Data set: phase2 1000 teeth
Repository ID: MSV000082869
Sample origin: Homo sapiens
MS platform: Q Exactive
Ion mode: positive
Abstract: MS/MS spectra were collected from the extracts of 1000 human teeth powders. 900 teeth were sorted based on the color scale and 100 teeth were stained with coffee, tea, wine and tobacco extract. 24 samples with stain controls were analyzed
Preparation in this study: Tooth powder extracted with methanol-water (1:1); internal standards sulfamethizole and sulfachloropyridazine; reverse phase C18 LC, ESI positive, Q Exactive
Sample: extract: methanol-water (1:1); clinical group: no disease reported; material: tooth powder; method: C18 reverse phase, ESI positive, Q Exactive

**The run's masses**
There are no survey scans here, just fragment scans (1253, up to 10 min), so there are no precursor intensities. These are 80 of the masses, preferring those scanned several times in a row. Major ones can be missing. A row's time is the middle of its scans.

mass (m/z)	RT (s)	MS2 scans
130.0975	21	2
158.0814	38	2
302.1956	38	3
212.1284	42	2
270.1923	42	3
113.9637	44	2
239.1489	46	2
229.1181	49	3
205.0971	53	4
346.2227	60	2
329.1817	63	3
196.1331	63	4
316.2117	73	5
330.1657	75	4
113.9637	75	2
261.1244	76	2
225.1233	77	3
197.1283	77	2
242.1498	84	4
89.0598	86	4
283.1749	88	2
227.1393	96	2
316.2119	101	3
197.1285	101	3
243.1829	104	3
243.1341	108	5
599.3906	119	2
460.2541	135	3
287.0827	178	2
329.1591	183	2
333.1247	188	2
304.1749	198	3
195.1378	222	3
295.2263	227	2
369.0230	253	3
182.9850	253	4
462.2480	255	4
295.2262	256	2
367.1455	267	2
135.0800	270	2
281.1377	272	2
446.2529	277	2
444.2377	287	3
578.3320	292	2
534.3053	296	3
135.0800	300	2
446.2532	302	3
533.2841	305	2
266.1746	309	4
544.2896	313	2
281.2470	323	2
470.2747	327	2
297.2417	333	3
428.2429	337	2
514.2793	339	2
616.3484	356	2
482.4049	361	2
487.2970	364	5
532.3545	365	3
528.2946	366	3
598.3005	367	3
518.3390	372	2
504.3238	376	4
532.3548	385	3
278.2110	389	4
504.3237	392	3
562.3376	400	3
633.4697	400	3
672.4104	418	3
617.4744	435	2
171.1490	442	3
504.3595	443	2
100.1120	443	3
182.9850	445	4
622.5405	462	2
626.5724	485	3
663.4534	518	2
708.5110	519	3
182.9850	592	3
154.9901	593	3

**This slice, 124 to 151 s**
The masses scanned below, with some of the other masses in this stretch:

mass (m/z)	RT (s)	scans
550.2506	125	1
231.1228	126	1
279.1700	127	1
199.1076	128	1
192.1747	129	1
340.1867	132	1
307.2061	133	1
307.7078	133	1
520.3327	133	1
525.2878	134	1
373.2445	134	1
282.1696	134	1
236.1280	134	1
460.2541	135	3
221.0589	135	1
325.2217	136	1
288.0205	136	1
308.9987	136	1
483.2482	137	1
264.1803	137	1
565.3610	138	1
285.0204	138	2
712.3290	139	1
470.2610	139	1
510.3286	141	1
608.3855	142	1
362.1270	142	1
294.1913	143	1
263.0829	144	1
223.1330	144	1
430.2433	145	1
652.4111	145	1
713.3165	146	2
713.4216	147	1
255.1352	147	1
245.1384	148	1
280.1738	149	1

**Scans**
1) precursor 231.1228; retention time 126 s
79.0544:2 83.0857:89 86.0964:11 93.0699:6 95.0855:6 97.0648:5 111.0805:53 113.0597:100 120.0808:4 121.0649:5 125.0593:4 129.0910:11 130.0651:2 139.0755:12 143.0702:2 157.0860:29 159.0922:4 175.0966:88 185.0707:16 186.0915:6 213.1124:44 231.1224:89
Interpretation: Formula C11H18O5 ([M+H]+), rings plus double bonds: 3. No structure assigned.
Peak formulas, by exact mass: 83.0857 C6H11+; 93.0699 C7H9+; 95.0855 C7H11+; 97.0648 C6H9O+; 111.0805 C7H11O+; 113.0597 C6H9O2+; 121.0649 C8H9O+; 129.0910 C7H13O2+; 139.0755 C8H11O2+ (C3H8O3 lost); 157.0860 C8H13O3+ (C3H6O2 lost); 175.0966 C8H15O4+ (C3H4O lost); 213.1124 C11H17O4+ (H2O lost); 231.1224 precursor

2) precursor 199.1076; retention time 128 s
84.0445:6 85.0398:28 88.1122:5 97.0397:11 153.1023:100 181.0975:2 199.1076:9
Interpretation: C9H15N2O3+; most likely C9H14N2O3 as [M+H]+. No structure assigned. Confidence 0.97. Class: Carboxylic acids and derivatives.
Chance of each structure for C9H14N2O3 [M+H]+: 0.25 2-[(2-isocyanoacetyl)amino]-4-methylpentanoic acid, [C-]#[N+]CC(=O)NC(CC(C)C)C(=O)O; 0.07 4-methyl-2-(2-oxo-1H-imidazol-3-yl)pentanoic acid, CC(C)CC(C(=O)O)n1cc[nH]c1=O; 0.68 other
Peak formulas, by exact mass: 84.0445 C4H6NO+; 85.0398 C3H5N2O+; 97.0397 C4H5N2O+; 153.1023 C8H13N2O+ (CH2O2 lost); 199.1076 precursor

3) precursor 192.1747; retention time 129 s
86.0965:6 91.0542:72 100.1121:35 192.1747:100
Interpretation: [M]+ of C13H22N; a weak lead is Benzyl-triethylammonium, CC[N+](CC)(CC)Cc1ccccc1 or something close to it. Confidence 0.68. Class: Benzene and substituted derivatives.
Chance of each structure for C13H22N [M]+: 0.47 Benzyl-triethylammonium, CC[N+](CC)(CC)Cc1ccccc1; 0.53 other
Peak formulas, by exact mass: 86.0965 C5H12N+; 91.0542 C7H7+; 100.1121 C6H14N+ (C7H8 lost); 192.1747 precursor

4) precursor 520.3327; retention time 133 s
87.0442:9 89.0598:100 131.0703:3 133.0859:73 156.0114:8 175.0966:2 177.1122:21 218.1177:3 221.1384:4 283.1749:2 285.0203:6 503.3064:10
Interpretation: [M+NH4]+, C22H46O12, OCCOCCOCCOCCOCCOCCOCCOCCOCCOCCOCCO, undecaethylene glycol [level 2]. Compound class: Organic oxygen compounds / Organooxygen compounds.
Peak formulas, by exact mass: 87.0442 C4H7O2+; 89.0598 C4H9O2+ (piece *CCOCCO); 131.0703 C6H11O3+; 133.0859 C6H13O3+ (piece *CCOCCOCCO); 175.0966 C8H15O4+; 177.1122 C8H17O4+ (piece *CCOCCOCCOCCO); 221.1384 C10H21O5+ (piece *CCOCCOCCOCCOCCO); 503.3064 C22H47O12+ (NH3 lost)

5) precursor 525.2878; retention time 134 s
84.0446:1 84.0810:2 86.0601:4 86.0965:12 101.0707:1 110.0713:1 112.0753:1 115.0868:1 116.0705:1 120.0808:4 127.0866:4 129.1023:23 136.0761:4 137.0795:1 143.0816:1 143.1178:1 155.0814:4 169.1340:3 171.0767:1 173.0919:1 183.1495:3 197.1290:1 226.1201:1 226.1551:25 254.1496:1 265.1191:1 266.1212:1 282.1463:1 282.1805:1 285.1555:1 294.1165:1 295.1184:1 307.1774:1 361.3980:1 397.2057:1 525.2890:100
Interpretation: Elutes with scan 4, and together they fit one molecule, C22H46O12, as [M+NH4]+ there and [M+Na]+ here. Going by this scan only: By mass alone: 171.0767 C7H11N2O3+, 169.1340 C9H17N2O+, 155.0814 C7H11N2O2+, 136.0761 C8H10NO+, 129.1023 C6H13N2O+, 127.0866 C6H11N2O+, 120.0808 C8H10N+, 116.0705 C5H10NO2+, 115.0868 C5H11N2O+, 86.0965 C5H12N+, 86.0601 C4H8NO+, 84.0810 C5H10N+, 84.0446 C4H6NO+. Possible markers: 136.0761 (tyrosine immonium), 86.0965 (leucine or isoleucine immonium). Formula: undetermined. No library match.

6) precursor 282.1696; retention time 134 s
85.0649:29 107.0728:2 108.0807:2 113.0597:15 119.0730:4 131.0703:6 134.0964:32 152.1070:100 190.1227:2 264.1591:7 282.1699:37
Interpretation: Tentative composition C15H24NO4+. Confidence 0.65.
Peak formulas, by exact mass: 85.0649 C5H9O+; 113.0597 C6H9O2+; 131.0703 C6H11O3+; 134.0964 C9H12N+; 152.1070 C9H14NO+; 264.1591 C15H22NO3+ (H2O lost); 282.1699 precursor

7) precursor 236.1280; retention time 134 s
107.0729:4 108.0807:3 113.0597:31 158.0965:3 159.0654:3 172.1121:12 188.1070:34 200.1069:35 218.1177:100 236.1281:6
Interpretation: C13H18NO3+; most likely C13H17NO3 as [M+H]+. No structure assigned. Confidence 0.94.
Peak formulas, by exact mass: 113.0597 C6H9O2+; 172.1121 C12H14N+ (CH2O2 + H2O lost); 188.1070 C12H14NO+ (CH4O2 lost); 200.1069 C13H14NO+ (2 H2O lost); 218.1177 C13H16NO2+ (H2O lost); 236.1281 precursor

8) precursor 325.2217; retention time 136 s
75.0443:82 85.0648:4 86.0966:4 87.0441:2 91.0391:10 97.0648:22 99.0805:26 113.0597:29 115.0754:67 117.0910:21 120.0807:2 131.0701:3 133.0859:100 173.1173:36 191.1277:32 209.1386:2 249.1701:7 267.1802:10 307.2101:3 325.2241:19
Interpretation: C15H33O7+; most likely C15H32O7 as [M+H]+. No structure assigned. Confidence 0.98.
Chance of each structure for C15H32O7 [M+H]+: 0.12 CC(O)COCC(COCC(C)OCC(C)O)OCC(C)O; 0.05 CC(O)COC(C)COCC(O)COC(C)COC(C)CO; 0.83 other
Peak formulas, by exact mass: 75.0443 C3H7O2+; 91.0391 C3H7O3+; 97.0648 C6H9O+; 99.0805 C6H11O+; 113.0597 C6H9O2+; 115.0754 C6H11O2+; 117.0910 C6H13O2+; 133.0859 C6H13O3+; 173.1173 C9H17O3+; 191.1277 C9H19O4+; 249.1701 C12H25O5+ (C3H8O2 lost); 267.1802 C12H27O6+ (C3H6O lost); 325.2241 precursor

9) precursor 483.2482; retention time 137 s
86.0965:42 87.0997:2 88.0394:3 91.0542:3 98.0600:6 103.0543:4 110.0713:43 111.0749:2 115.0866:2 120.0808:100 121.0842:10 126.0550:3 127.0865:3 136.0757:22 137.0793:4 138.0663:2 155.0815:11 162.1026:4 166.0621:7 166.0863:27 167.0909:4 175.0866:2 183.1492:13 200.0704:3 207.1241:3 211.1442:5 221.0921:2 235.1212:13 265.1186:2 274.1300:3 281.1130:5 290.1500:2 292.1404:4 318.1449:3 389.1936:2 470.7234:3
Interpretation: By mass alone: 155.0815 C7H11N2O2+, 136.0757 C8H10NO+, 120.0808 C8H10N+, 110.0713 C5H8N3+, 98.0600 C5H8NO+, 86.0965 C5H12N+. Possible markers: 136.0757 (tyrosine immonium), 120.0808 (phenylalanine immonium), 110.0713 (histidine immonium). Formula: undetermined. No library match.

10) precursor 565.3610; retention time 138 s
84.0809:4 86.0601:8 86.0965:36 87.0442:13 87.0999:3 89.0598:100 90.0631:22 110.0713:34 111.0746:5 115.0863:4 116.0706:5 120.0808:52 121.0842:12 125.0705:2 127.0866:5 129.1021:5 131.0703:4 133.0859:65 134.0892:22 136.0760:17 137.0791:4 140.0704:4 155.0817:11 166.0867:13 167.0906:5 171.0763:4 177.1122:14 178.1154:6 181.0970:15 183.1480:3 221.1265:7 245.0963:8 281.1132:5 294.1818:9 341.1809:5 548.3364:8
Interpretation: Composition C24H54NO13+; not identified further. Confidence 0.92. Class: Organooxygen compounds. The selected precursor is its M+1 isotope peak.

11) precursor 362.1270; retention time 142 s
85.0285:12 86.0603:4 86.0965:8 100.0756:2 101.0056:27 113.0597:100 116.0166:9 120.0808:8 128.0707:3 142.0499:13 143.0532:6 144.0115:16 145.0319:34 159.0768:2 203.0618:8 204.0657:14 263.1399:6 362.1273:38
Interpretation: By mass alone: 142.0499 C6H8NO3+, 120.0808 C8H10N+, 113.0597 C6H9O2+, 86.0965 C5H12N+, 85.0285 C4H5O2+. Formula: undetermined. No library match.

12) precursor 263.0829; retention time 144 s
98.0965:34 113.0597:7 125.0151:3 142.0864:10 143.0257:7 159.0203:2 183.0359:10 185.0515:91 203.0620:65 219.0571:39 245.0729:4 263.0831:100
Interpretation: Losses from the precursor: C2H4O2 to 203.0620. By mass alone: 142.0864 C7H12NO2+, 98.0965 C6H12N+. Formula: undetermined. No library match.

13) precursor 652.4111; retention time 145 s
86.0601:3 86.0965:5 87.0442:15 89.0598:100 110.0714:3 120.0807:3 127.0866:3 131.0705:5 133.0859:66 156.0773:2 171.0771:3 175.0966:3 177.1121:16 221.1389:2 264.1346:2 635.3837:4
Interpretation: Tentative composition C28H62NO15+. Confidence 0.90. Class: Organooxygen compounds.
Peak formulas, by exact mass: 87.0442 C4H7O2+; 89.0598 C4H9O2+; 131.0705 C6H11O3+; 133.0859 C6H13O3+; 177.1121 C8H17O4+; 635.3837 C28H59O15+ (NH3 lost)

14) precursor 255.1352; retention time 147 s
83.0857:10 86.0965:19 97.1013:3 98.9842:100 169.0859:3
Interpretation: By mass alone: 86.0965 C5H12N+, 83.0857 C6H11+. Possible markers: 86.0965 (leucine or isoleucine immonium). Formula: undetermined. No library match.

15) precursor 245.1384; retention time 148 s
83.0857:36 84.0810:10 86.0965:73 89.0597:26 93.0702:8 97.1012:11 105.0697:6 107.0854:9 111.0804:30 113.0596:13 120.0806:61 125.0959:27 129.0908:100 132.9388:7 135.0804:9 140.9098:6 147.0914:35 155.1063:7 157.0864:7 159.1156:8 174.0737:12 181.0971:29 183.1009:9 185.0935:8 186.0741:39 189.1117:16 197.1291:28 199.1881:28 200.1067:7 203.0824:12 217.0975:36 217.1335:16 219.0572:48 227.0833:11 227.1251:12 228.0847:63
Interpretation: Losses from the precursor: C6H10O5 to 83.0857. By mass alone: 157.0864 C8H13O3+, 147.0914 C9H11N2+, 129.0908 C7H13O2+, 125.0959 C8H13O+, 120.0806 C8H10N+, 113.0596 C6H9O2+, 111.0804 C7H11O+, 107.0854 C8H11+, 97.1012 C7H13+, 93.0702 C7H9+, 89.0597 C4H9O2+, 86.0965 C5H12N+, 84.0810 C5H10N+, 83.0857 C6H11+. Possible markers: 120.0806 (phenylalanine immonium), 89.0597 (polyethylene glycol unit), 86.0965 (leucine or isoleucine immonium). Formula: undetermined. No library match.

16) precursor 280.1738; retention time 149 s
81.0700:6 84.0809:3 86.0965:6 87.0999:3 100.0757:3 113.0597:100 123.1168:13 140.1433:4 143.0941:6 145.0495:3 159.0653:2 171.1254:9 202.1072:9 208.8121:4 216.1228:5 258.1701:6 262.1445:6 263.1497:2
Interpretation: Tentative composition C12H26NO6+. Confidence 0.57.
Chance of each structure for C12H22O6 [M+NH4]+: 0.11 O=C(OCCOCCOCCOCCO)C1CC1 (in silico); 0.03 CC=CC(=O)OCCOCCOCCOCCO; 0.03 C=C(C)C(=O)OCCOCCOCCOCCO; 0.83 other
Peak formulas, by exact mass: 81.0700 C6H9+; 113.0597 C6H9O2+; 123.1168 C9H15+; 202.1072 C9H16NO4+; 216.1228 C10H18NO4+

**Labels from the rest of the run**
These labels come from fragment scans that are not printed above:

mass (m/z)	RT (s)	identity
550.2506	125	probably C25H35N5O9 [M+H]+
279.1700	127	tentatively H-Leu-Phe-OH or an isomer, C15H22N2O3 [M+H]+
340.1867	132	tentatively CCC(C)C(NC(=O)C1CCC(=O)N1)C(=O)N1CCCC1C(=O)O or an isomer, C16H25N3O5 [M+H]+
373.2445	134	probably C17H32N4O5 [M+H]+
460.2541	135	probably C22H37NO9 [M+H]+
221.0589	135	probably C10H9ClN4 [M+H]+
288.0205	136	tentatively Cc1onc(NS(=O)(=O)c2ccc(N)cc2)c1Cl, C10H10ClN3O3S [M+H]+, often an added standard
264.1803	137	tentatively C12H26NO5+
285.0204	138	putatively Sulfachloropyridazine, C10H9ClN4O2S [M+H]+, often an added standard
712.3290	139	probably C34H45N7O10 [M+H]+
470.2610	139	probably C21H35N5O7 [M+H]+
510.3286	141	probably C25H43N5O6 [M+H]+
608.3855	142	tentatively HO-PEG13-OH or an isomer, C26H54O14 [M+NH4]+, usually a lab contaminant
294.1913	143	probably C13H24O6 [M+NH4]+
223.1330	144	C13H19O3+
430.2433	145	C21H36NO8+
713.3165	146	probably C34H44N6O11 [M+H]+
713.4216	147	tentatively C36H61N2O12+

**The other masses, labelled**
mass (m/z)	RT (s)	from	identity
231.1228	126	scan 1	probably C11H18O5 [M+H]+
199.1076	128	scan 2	probably C9H14N2O3 [M+H]+
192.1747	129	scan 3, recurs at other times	tentatively Benzyl-triethylammonium or an isomer, C13H22N [M]+, usually a lab contaminant (perhaps background, or a peak's tail)
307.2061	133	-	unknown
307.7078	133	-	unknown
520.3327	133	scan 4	putatively undecaethylene glycol, C22H46O12 [M+NH4]+, usually a lab contaminant
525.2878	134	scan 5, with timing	probably [M+Na]+ of the molecule that gives 520.3327 (putatively undecaethylene glycol), usually a lab contaminant
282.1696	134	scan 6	tentatively C15H24NO4+
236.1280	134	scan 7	probably C13H17NO3 [M+H]+
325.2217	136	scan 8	probably C15H32O7 [M+H]+
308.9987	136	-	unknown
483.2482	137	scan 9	unknown
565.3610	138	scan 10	perhaps an isotope peak of C24H54NO13+
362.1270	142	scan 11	unknown
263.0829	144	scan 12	unknown
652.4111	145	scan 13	tentatively C28H62NO15+
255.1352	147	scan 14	unknown
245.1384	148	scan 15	unknown
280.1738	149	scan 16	tentatively C12H26NO6+

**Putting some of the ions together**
- At 133 s, 2 masses probably come from one molecule, putatively undecaethylene glycol (C22H46O12), usually a lab contaminant: 520.3327 [M+NH4]+ and 525.2878 [M+Na]+.